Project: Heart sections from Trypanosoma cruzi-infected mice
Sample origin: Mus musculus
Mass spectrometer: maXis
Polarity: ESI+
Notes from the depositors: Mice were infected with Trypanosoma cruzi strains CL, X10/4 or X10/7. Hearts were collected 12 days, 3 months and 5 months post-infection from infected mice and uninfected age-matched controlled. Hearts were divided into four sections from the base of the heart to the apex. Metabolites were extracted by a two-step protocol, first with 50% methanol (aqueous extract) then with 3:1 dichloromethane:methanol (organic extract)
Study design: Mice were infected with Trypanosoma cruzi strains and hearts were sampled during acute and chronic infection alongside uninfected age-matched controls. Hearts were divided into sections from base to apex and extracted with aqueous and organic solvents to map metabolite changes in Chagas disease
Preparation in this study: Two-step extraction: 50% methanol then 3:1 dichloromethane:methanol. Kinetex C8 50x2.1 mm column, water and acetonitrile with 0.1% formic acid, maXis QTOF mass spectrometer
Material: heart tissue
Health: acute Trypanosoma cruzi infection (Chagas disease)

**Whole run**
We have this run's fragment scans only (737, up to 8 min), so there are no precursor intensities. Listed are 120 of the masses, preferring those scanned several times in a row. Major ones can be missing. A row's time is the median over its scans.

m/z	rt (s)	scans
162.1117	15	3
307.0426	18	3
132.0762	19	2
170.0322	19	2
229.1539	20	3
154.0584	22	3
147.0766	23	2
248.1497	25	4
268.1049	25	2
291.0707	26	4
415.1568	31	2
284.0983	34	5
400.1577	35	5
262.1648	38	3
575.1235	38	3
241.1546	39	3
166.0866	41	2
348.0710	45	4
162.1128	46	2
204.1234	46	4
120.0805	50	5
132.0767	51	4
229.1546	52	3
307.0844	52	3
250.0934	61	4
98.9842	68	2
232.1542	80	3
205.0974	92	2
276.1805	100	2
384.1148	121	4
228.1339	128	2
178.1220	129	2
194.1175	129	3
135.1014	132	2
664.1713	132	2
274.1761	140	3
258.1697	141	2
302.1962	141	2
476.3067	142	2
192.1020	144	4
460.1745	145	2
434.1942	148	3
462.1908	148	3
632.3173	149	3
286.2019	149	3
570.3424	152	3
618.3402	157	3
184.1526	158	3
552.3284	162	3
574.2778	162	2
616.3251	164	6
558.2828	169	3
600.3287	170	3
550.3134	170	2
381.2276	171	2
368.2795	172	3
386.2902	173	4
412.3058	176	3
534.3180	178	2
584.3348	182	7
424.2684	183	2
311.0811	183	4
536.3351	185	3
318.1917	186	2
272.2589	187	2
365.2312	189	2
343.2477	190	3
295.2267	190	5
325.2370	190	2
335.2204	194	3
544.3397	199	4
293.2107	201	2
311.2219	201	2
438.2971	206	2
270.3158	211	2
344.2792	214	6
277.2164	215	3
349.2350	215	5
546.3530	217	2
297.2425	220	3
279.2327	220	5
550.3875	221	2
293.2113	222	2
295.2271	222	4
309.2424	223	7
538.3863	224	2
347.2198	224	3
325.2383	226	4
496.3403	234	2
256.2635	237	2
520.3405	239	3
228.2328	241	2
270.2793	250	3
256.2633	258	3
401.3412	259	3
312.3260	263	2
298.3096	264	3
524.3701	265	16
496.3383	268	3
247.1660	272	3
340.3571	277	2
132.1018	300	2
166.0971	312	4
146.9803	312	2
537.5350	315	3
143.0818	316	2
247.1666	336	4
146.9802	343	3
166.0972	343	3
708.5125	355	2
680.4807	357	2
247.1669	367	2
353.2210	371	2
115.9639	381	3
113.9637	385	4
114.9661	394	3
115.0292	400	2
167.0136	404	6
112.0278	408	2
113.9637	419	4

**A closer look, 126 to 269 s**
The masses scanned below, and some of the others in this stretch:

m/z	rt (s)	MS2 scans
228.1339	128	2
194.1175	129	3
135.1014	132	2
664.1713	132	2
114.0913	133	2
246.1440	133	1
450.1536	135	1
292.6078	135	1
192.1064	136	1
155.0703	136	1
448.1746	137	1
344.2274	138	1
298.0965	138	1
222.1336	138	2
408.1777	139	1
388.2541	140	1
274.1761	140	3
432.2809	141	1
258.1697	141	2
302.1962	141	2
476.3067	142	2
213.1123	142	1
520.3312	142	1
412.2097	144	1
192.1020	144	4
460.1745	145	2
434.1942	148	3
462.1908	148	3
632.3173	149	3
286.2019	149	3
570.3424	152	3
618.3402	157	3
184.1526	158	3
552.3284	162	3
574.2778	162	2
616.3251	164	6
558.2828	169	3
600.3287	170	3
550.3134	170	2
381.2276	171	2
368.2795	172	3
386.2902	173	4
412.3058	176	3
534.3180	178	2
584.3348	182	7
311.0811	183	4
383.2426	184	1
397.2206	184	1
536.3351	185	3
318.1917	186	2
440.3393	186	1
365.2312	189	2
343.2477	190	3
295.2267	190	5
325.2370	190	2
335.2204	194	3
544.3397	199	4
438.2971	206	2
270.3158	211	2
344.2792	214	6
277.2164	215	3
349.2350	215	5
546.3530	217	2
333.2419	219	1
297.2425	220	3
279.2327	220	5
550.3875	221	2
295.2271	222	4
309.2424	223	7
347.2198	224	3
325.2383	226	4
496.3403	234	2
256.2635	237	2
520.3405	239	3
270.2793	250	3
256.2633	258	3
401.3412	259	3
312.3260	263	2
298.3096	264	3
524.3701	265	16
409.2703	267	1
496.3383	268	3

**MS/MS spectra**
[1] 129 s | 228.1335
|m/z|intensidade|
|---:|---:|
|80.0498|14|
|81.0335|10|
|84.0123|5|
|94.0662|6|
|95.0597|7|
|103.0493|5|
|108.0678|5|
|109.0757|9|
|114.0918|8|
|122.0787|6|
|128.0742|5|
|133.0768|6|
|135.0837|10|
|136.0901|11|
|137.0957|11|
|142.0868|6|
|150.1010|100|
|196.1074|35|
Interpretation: Precursor loses CH4O to 196.1074. Fragments with one fitting formula: 94.0662 C6H8N+, 80.0498 C5H6N+. Candidate ion formulas, none certain: C10H18N3O3+, score 0.38. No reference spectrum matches.

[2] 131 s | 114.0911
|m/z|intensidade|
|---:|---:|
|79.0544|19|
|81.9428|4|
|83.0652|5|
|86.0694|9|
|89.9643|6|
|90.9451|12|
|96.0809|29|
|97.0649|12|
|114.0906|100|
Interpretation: C6H12NO+; most likely C6H11NO as [M+H]+. No structure assigned. This scan alone may not settle the call. (p = 0.91).
Chance of each structure for C6H11NO [M+H]+: Caprolactam, OC1=NCCCCC1: 29% | 5-aminobicyclo[2.1.1]hexan-2-ol, NC1C2CC(O)C1C2: 5% | Cyclohexanone oxime, ON=C1CCCCC1: 5% | other: 61%
Peak assignments: m/z 79.0544 C6H7+ (H2O + NH3 lost) | m/z 96.0809 C6H10N+ (H2O lost) | m/z 97.0649 C6H9O+ (NH3 lost) | m/z 114.0906 C6H12NO+ precursor

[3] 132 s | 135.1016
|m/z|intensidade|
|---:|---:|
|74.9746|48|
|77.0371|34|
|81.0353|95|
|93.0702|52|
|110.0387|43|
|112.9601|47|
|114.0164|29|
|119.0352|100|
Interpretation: Tentative composition C6H15O3+. Some main peaks are unassigned, so the spectrum may be mixed.

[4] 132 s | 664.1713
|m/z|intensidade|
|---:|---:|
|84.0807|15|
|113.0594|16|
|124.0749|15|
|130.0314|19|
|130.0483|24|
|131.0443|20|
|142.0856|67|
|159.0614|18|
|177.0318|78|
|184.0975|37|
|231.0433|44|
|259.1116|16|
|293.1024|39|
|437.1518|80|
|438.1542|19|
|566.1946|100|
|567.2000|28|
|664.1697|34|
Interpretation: Precursor loses H3PO4 to 566.1946. Fragments with one fitting formula: 84.0807 C5H10N+. Often a marker: 84.0807 (lysine or pipecolate immonium); isomers are possible. No confident formula. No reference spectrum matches.

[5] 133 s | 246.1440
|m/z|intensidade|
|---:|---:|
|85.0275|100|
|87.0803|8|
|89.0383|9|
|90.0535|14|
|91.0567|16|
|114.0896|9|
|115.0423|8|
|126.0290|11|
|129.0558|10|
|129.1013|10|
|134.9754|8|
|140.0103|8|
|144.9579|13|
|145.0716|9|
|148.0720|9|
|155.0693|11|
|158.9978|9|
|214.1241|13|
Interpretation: Fragments with one fitting formula: 90.0535 C3H8NO2+. Candidate ion formulas, none certain: C10H20N3O4+, score 0.19. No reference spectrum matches.

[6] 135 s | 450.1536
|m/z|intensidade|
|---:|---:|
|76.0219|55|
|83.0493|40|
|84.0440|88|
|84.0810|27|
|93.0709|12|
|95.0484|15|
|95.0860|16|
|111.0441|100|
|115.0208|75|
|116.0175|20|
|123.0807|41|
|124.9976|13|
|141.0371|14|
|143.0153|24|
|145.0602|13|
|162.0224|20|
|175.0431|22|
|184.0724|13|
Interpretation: C17H28N3O9S+; most likely C17H27N3O9S as [M+H]+. No structure assigned. (p = 0.88). Likely class: Carboxylic acids and derivatives.
Peak assignments: m/z 76.0219 C2H6NS+ | m/z 83.0493 C5H7O+ | m/z 84.0440 C4H6NO+ | m/z 84.0810 C5H10N+ | m/z 93.0709 C7H9+ | m/z 95.0484 C6H7O+ | m/z 95.0860 C7H11+ | m/z 111.0441 C6H7O2+ | m/z 115.0208 C5H7OS+ | m/z 116.0175 C4H6NOS+ | m/z 123.0807 C8H11O+ | m/z 124.9976 C4HN2O3+ | m/z 141.0371 C7H9OS+ | m/z 143.0153 C6H7O2S+ | m/z 145.0602 C5H9N2O3+ | m/z 162.0224 C5H8NO3S+ | m/z 175.0431 C7H11O3S+

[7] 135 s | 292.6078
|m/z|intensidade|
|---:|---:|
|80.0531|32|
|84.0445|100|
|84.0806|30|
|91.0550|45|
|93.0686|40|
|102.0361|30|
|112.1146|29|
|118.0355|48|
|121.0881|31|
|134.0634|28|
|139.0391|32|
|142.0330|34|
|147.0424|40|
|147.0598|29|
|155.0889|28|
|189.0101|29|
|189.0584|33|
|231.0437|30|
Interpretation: Fragments with one fitting formula: 84.0806 C5H10N+, 84.0445 C4H6NO+. Often a marker: 84.0806 (lysine or pipecolate immonium), 84.0445 (glutamate or glutamine fragment); isomers are possible. No confident formula. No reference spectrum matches.

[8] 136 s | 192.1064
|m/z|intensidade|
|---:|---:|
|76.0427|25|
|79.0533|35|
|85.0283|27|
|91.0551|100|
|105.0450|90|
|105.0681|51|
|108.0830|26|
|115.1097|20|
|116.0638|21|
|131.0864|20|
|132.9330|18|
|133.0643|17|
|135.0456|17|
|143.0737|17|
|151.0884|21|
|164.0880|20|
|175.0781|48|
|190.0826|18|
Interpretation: No confident formula. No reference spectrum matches.

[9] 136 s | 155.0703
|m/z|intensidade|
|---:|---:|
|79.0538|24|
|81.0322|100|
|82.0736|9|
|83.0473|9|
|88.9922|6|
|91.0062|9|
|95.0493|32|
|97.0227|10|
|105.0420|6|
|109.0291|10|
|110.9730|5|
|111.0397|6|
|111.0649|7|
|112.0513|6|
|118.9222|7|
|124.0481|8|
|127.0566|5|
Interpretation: C8H11O3+; most likely C8H10O3 as [M+H]+. No structure assigned. (p = 0.77).
Chance of each structure for C8H10O3 [M+H]+: methyl 3-(furan-2-yl)propanoate, COC(=O)CCc1ccco1: 5% | methyl 3-(furan-3-yl)propanoate, COC(=O)CCc1ccoc1: 5% | other: 90%
Peak assignments: m/z 79.0538 C6H7+ (C2H4O3 lost) | m/z 81.0322 C5H5O+ (C3H6O2 lost) | m/z 83.0473 C5H7O+ (C3H4O2 lost) | m/z 95.0493 C6H7O+ (C2H4O2 lost) | m/z 109.0291 C6H5O2+ (C2H6O lost)

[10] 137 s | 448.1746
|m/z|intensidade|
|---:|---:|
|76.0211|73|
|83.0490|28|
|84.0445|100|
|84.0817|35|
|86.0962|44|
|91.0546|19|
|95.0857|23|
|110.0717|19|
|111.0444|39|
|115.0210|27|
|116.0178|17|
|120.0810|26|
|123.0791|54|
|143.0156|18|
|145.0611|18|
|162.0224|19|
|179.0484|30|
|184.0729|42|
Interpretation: Fragments with one fitting formula: 120.0810 C8H10N+, 95.0857 C7H11+, 91.0546 C7H7+, 86.0962 C5H12N+, 84.0817 C5H10N+, 84.0445 C4H6NO+. Often a marker: 120.0810 (phenylalanine immonium), 91.0546 (benzyl or tropylium), 84.0817 (lysine or pipecolate immonium); isomers are possible. No confident formula. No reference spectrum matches.

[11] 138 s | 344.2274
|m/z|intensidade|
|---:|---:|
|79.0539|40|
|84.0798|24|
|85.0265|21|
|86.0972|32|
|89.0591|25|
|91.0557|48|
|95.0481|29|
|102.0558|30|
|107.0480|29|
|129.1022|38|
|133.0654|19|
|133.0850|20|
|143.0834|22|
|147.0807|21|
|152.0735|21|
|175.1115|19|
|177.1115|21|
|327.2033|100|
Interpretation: Tentative composition C14H34NO8+. This scan alone may not settle the call. (p = 0.87).
Peak assignments: m/z 79.0539 C6H7+ | m/z 89.0591 C4H9O2+ | m/z 91.0557 C7H7+ | m/z 95.0481 C6H7O+ | m/z 107.0480 C7H7O+ | m/z 133.0654 C9H9O+ | m/z 133.0850 C6H13O3+ | m/z 147.0807 C10H11O+ | m/z 175.1115 C12H15O+ | m/z 177.1115 C8H17O4+ | m/z 327.2033 C14H31O8+ (NH3 lost)

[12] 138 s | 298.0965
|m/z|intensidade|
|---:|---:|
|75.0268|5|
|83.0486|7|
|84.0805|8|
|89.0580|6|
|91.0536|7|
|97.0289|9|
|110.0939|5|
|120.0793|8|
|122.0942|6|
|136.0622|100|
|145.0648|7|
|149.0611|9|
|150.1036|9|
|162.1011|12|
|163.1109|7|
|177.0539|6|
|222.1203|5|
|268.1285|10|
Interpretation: Tentatively 5'-methylthioadenosine, CSCC1OC(n2cnc3c(N)ncnc32)C(O)C1O or a related isomer (C11H15N5O3S, [M+H]+). (p = 0.56). Likely class: 5'-deoxyribonucleosides.
Chance of each structure for C11H15N5O3S [M+H]+: 5'-methylthioadenosine, CSCC1OC(n2cnc3c(N)ncnc32)C(O)C1O: 14% | CSC1C(O)C(CO)OC1n1cnc2c(N)ncnc21: 6% | 2-(6-aminopurin-9-yl)-5-(1-sulfanylethyl)oxolane-3,4-diol, CC(S)C1OC(n2cnc3c(N)ncnc32)C(O)C1O: 3% | other: 77%
Peak assignments: m/z 75.0268 C3H7S+ | m/z 83.0486 C5H7O+ | m/z 84.0805 C5H10N+ | m/z 91.0536 C7H7+ | m/z 97.0289 C5H5O2+ | m/z 120.0793 C8H10N+ | m/z 136.0622 C5H6N5+ | m/z 162.1011 C9H12N3+

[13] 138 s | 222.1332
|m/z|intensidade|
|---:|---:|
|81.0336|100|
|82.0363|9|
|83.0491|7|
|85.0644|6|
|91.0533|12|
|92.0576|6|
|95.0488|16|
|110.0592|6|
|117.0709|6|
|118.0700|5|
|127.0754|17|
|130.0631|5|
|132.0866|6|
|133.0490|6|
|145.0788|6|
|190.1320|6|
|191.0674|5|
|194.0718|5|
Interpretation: Tentative composition C9H20NO5+. This ion alone may not settle the call. (p = 0.68).
Peak assignments: m/z 81.0336 C5H5O+ | m/z 83.0491 C5H7O+ | m/z 85.0644 C5H9O+ | m/z 91.0533 C7H7+ | m/z 95.0488 C6H7O+ | m/z 110.0592 C6H8NO+ | m/z 127.0754 C7H11O2+ | m/z 133.0490 C5H9O4+ (C4H11NO lost)

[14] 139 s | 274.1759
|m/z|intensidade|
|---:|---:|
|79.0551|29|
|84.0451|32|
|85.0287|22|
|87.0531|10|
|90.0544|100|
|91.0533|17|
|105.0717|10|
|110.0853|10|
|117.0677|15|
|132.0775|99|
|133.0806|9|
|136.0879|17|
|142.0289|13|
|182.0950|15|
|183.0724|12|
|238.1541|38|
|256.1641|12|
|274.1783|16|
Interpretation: Tentative composition C12H24N3O4+. This scan alone may not settle the call. (p = 0.82).
Peak assignments: m/z 79.0551 C6H7+ | m/z 84.0451 C4H6NO+ | m/z 85.0287 C4H5O2+ | m/z 90.0544 C3H8NO2+ | m/z 91.0533 C7H7+ | m/z 132.0775 C4H10N3O2+ | m/z 238.1541 C12H20N3O2+ (2 H2O lost) | m/z 256.1641 C12H22N3O3+ (H2O lost) | m/z 274.1783 C12H24N3O4+ precursor

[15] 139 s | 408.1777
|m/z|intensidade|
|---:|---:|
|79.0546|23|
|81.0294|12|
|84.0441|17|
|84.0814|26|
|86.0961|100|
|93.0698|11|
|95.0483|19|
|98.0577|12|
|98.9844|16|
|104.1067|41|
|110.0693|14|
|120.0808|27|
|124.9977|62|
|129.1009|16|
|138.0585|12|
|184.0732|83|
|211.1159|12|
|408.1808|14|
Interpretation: Tentative composition C17H31NO8P+. (p = 0.70).
Peak assignments: m/z 79.0546 C6H7+ | m/z 84.0441 C4H6NO+ | m/z 84.0814 C5H10N+ | m/z 86.0961 C5H12N+ | m/z 93.0698 C7H9+ | m/z 95.0483 C6H7O+ | m/z 98.9844 H4O4P+ | m/z 104.1067 C5H14NO+ | m/z 120.0808 C8H10N+ | m/z 184.0732 C5H15NO4P+ | m/z 408.1808 C17H31NO8P+ precursor

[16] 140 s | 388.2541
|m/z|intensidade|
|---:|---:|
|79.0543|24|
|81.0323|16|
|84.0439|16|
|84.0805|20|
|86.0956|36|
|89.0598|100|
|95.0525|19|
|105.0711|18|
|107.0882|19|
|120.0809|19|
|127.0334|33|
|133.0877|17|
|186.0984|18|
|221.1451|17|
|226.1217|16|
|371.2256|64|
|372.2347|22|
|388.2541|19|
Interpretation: Tentative composition C16H38NO9+. (p = 0.58).
Peak assignments: m/z 79.0543 C6H7+ | m/z 81.0323 C5H5O+ | m/z 89.0598 C4H9O2+ | m/z 105.0711 C8H9+ | m/z 371.2256 C16H35O9+ (NH3 lost) | m/z 388.2541 C16H38NO9+ precursor

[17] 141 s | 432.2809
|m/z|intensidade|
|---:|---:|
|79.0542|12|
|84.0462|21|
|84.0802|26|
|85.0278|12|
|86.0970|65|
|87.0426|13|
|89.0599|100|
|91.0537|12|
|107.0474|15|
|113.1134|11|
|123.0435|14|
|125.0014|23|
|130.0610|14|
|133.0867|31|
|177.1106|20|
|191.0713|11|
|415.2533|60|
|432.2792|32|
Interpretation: Tentative composition C18H42NO10+. This spectrum alone may not be enough to confirm it. (p = 0.70).
Peak assignments: m/z 79.0542 C6H7+ | m/z 85.0278 C4H5O2+ | m/z 87.0426 C4H7O2+ | m/z 89.0599 C4H9O2+ | m/z 91.0537 C7H7+ | m/z 107.0474 C7H7O+ | m/z 123.0435 C7H7O2+ | m/z 133.0867 C6H13O3+ | m/z 177.1106 C8H17O4+ | m/z 191.0713 C11H11O3+ | m/z 415.2533 C18H39O10+ (NH3 lost) | m/z 432.2792 C18H42NO10+ precursor

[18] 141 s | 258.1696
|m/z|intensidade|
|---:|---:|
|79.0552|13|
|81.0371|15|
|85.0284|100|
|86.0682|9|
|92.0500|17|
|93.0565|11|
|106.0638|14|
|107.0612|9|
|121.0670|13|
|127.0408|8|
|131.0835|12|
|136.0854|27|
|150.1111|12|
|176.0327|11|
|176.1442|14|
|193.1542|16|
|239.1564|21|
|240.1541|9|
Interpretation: Tentative composition C13H24NO4+. (p = 0.57).
Peak assignments: m/z 79.0552 C6H7+ | m/z 85.0284 C4H5O2+ | m/z 92.0500 C6H6N+ | m/z 106.0638 C7H8N+ | m/z 150.1111 C6H16NO3+ | m/z 176.1442 C12H18N+

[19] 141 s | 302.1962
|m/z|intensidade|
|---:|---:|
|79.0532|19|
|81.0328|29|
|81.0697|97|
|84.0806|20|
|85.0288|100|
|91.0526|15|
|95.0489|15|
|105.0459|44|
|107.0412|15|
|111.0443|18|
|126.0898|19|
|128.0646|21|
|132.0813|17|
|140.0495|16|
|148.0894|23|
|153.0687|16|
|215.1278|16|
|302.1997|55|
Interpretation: Fragments with one fitting formula: 85.0288 C4H5O2+, 84.0806 C5H10N+. Often a marker: 84.0806 (lysine or pipecolate immonium); isomers are possible. No confident formula. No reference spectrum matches.

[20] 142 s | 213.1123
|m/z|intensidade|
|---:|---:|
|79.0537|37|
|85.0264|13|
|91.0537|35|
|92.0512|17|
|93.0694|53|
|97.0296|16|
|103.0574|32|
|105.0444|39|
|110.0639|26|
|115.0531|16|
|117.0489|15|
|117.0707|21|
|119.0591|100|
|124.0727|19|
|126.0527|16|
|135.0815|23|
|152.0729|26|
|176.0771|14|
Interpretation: C12H13N4+; most likely C12H12N4 as [M+H]+. No structure assigned. This scan alone may not settle the call. (p = 0.77).
Chance of each structure for C12H12N4 [M+H]+: 4,4'-diaminoazobenzene, Nc1ccc(N=Nc2ccc(N)cc2)cc1: 33% | (2-phenyldiazenylhydrazinyl)benzene, c1ccc(N=NNNc2ccccc2)cc1: 17% | other: 50%
Peak assignments: m/z 79.0537 C6H7+ | m/z 91.0537 C7H7+ | m/z 93.0694 C7H9+ | m/z 105.0444 C6H5N2+ | m/z 115.0531 C9H7+ (C3H6N4 lost) | m/z 117.0707 C9H9+ (C3H4N4 lost) | m/z 119.0591 C7H7N2+ (C5H6N2 lost)

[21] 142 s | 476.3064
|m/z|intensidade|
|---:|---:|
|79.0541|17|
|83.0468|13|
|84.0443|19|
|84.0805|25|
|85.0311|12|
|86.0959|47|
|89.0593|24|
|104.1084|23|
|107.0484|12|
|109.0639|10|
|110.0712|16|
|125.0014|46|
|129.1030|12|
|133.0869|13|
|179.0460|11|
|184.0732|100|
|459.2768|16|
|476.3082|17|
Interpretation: Precursor loses NH3 to 459.2768. Fragments with one fitting formula: 104.1084 C5H14NO+, 89.0593 C4H9O2+, 86.0959 C5H12N+, 84.0805 C5H10N+. Often a marker: 104.1084 (choline), 89.0593 (polyethylene glycol unit), 84.0805 (lysine or pipecolate immonium); isomers are possible. No confident formula. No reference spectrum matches.

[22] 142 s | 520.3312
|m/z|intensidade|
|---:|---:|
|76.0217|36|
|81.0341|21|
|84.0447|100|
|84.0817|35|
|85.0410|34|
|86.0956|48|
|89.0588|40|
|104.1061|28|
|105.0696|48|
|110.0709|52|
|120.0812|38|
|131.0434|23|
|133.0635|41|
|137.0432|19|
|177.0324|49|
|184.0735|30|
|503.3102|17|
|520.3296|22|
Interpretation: Fragments with one fitting formula: 120.0812 C8H10N+, 104.1061 C5H14NO+, 89.0588 C4H9O2+, 86.0956 C5H12N+, 85.0410 C3H5N2O+, 84.0817 C5H10N+, 84.0447 C4H6NO+. Often a marker: 120.0812 (phenylalanine immonium), 104.1061 (choline), 89.0588 (polyethylene glycol unit); isomers are possible. No confident formula. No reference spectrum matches.

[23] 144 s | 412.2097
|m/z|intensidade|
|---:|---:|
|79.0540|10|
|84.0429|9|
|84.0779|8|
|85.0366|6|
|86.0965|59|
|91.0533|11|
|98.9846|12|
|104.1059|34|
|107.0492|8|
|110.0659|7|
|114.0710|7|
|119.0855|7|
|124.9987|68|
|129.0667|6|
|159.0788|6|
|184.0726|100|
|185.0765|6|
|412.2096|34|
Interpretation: A weak lead: LPC 9:1;O, C17H34NO8P, [M+H]+. (p = 0.84).
Peak assignments: m/z 79.0540 C6H7+ | m/z 84.0429 C4H6NO+ | m/z 86.0965 C5H12N+ | m/z 91.0533 C7H7+ | m/z 98.9846 H4O4P+ | m/z 104.1059 C5H14NO+ | m/z 107.0492 C7H7O+ | m/z 119.0855 C9H11+ | m/z 124.9987 C2H6O4P+ | m/z 159.0788 C11H11O+ | m/z 184.0726 C5H15NO4P+ | m/z 412.2096 C17H35NO8P+ precursor

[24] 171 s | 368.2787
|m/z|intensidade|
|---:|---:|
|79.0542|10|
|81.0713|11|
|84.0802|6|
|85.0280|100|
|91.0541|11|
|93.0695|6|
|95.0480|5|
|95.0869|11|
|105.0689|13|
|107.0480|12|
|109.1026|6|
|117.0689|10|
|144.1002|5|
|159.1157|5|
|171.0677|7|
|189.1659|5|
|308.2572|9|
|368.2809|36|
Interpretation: Fragments are those of a acylcarnitine. Mass fits CAR 14:2, C21H37NO4, as [M+H]+. Double-bond position and branching are not determined.
Peak assignments: m/z 79.0542 C6H7+ | m/z 81.0713 C6H9+ | m/z 84.0802 C5H10N+ | m/z 85.0280 C4H5O2+ | m/z 91.0541 C7H7+ | m/z 93.0695 C7H9+ | m/z 95.0480 C6H7O+ | m/z 95.0869 C7H11+ | m/z 105.0689 C8H9+ | m/z 107.0480 C7H7O+ | m/z 109.1026 C8H13+ | m/z 117.0689 C9H9+ | m/z 144.1002 C7H14NO2+ | m/z 159.1157 C12H15+ | m/z 308.2572 C19H34NO2+ (C2H4O2 lost) | m/z 368.2809 C21H38NO4+ precursor

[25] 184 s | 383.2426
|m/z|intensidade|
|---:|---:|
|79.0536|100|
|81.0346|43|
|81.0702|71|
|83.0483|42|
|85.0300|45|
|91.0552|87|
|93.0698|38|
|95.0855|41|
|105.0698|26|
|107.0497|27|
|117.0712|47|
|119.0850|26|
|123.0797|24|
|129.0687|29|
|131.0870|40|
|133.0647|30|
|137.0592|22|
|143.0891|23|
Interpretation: Tentative composition C21H35O6+. (p = 0.59).
Peak assignments: m/z 79.0536 C6H7+ | m/z 81.0346 C5H5O+ | m/z 81.0702 C6H9+ | m/z 83.0483 C5H7O+ | m/z 91.0552 C7H7+ | m/z 93.0698 C7H9+ | m/z 95.0855 C7H11+ | m/z 105.0698 C8H9+ | m/z 107.0497 C7H7O+ | m/z 117.0712 C9H9+ | m/z 119.0850 C9H11+ | m/z 123.0797 C8H11O+ | m/z 129.0687 C10H9+ | m/z 133.0647 C9H9O+ | m/z 137.0592 C8H9O2+

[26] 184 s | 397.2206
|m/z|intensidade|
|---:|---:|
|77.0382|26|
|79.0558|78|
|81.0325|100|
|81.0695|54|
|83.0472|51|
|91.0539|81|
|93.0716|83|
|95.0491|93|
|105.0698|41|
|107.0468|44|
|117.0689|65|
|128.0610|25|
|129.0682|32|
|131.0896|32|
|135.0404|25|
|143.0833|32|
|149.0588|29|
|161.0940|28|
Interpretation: Tentative composition C21H33O7+. (p = 0.59).
Peak assignments: m/z 77.0382 C6H5+ | m/z 81.0325 C5H5O+ | m/z 81.0695 C6H9+ | m/z 91.0539 C7H7+ | m/z 95.0491 C6H7O+ | m/z 105.0698 C8H9+ | m/z 117.0689 C9H9+ | m/z 129.0682 C10H9+ | m/z 149.0588 C9H9O2+

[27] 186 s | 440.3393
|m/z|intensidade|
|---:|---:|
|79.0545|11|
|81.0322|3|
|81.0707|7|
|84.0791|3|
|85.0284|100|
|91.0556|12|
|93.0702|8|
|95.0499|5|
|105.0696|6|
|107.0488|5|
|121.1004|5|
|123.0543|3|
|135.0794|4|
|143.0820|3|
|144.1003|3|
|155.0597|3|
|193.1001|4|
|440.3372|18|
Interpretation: Fragments are those of a acylcarnitine. Mass fits CAR 18:2;O, C25H45NO5, as [M+H]+.
Peak assignments: m/z 79.0545 C6H7+ | m/z 81.0707 C6H9+ | m/z 85.0284 C4H5O2+ | m/z 91.0556 C7H7+ | m/z 93.0702 C7H9+ | m/z 95.0499 C6H7O+ | m/z 105.0696 C8H9+ | m/z 107.0488 C7H7O+ | m/z 121.1004 C9H13+ | m/z 135.0794 C9H11O+ | m/z 440.3372 C25H46NO5+ precursor

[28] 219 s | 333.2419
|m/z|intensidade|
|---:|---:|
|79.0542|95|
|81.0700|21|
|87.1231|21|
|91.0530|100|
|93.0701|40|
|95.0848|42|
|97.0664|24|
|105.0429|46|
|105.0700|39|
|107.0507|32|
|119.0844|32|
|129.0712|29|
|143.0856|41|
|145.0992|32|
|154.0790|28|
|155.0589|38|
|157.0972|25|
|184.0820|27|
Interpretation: Tentative composition C21H33O3+. (p = 0.88).
Peak assignments: m/z 79.0542 C6H7+ | m/z 81.0700 C6H9+ | m/z 91.0530 C7H7+ | m/z 93.0701 C7H9+ | m/z 95.0848 C7H11+ | m/z 105.0700 C8H9+ | m/z 119.0844 C9H11+ | m/z 129.0712 C10H9+ | m/z 143.0856 C11H11+ | m/z 145.0992 C11H13+

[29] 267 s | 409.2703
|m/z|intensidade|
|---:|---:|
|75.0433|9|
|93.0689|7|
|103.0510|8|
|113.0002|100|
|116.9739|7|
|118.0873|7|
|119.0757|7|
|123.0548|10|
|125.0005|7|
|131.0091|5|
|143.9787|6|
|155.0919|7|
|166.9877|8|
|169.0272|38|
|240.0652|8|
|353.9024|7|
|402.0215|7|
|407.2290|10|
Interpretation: Fragments with one fitting formula: 118.0873 C5H12NO2+, 75.0433 C3H7O2+. No confident formula. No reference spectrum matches.

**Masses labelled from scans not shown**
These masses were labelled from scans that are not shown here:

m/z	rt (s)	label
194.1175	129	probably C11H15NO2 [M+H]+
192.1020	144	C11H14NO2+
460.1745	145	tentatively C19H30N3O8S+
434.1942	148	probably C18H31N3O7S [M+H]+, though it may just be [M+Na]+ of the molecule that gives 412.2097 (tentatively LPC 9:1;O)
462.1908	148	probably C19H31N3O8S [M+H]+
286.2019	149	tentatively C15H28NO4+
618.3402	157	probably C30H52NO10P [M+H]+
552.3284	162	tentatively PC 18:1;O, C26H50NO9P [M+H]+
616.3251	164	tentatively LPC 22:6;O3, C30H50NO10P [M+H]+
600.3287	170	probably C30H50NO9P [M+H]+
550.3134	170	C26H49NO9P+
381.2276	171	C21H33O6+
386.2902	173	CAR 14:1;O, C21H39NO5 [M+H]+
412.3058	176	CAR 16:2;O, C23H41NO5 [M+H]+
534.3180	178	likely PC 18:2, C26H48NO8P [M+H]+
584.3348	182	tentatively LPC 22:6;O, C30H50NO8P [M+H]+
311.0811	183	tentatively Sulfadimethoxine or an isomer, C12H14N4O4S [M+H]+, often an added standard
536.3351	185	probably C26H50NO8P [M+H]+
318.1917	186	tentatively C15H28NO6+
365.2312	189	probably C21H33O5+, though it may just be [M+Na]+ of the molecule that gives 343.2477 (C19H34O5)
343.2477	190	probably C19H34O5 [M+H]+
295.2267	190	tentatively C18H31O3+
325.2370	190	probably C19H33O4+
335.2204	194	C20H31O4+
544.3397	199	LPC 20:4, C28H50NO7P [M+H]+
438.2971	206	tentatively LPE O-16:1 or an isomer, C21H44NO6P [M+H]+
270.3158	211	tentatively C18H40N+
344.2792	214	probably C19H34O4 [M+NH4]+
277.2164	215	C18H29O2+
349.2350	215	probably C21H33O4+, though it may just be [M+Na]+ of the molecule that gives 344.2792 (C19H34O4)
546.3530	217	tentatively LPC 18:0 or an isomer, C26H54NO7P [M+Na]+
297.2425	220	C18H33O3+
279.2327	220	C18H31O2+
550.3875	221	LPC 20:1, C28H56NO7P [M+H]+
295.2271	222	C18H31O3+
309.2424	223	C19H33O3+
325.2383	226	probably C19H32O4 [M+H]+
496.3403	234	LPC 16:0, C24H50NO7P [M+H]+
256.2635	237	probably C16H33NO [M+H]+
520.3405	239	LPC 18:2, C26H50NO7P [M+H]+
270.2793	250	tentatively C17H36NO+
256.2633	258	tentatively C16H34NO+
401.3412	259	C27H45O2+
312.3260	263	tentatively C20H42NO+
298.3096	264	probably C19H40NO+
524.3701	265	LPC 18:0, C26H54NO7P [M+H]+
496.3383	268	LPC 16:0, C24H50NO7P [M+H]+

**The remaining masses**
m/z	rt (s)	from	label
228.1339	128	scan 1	unknown
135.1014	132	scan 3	tentatively C6H15O3+ (the spectrum may be mixed)
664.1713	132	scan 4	unknown
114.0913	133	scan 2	probably C6H11NO [M+H]+
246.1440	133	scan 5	unknown
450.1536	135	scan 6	probably C17H27N3O9S [M+H]+
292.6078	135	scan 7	unknown
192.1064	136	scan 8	unknown
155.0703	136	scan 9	probably C8H10O3 [M+H]+
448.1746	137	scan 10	unknown
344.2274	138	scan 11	tentatively C14H34NO8+, in a PEG-type series, so probably a contaminant
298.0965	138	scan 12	tentatively 5'-methylthioadenosine or an isomer, C11H15N5O3S [M+H]+
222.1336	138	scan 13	tentatively C9H20NO5+
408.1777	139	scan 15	tentatively C17H31NO8P+
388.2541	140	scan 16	tentatively C16H38NO9+, in a PEG-type series, so probably a contaminant
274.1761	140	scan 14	tentatively C12H24N3O4+
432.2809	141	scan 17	tentatively C18H42NO10+, in a PEG-type series, so probably a contaminant
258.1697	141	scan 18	tentatively C13H24NO4+
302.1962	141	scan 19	unknown
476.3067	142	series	probably an ethoxylated polymer, one of a series with steps of C2H4O
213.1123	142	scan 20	probably C12H12N4 [M+H]+
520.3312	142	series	probably an ethoxylated polymer, one of a series with steps of C2H4O
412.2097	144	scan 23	tentatively LPC 9:1;O, C17H34NO8P [M+H]+
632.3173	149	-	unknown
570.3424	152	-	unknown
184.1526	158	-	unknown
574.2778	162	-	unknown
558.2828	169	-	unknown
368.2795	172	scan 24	CAR 14:2, C21H37NO4 [M+H]+
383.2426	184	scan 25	tentatively C21H35O6+
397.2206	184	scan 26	tentatively C21H33O7+
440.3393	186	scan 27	CAR 18:2;O, C25H45NO5 [M+H]+
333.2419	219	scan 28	tentatively C21H33O3+
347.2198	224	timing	probably [M+Na]+ of the molecule that gives 325.2383 (C19H32O4)
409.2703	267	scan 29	unknown

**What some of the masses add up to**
- At 226 s, 2 masses probably come from one molecule, C19H32O4: 325.2383 [M+H]+ and 347.2198 [M+Na]+.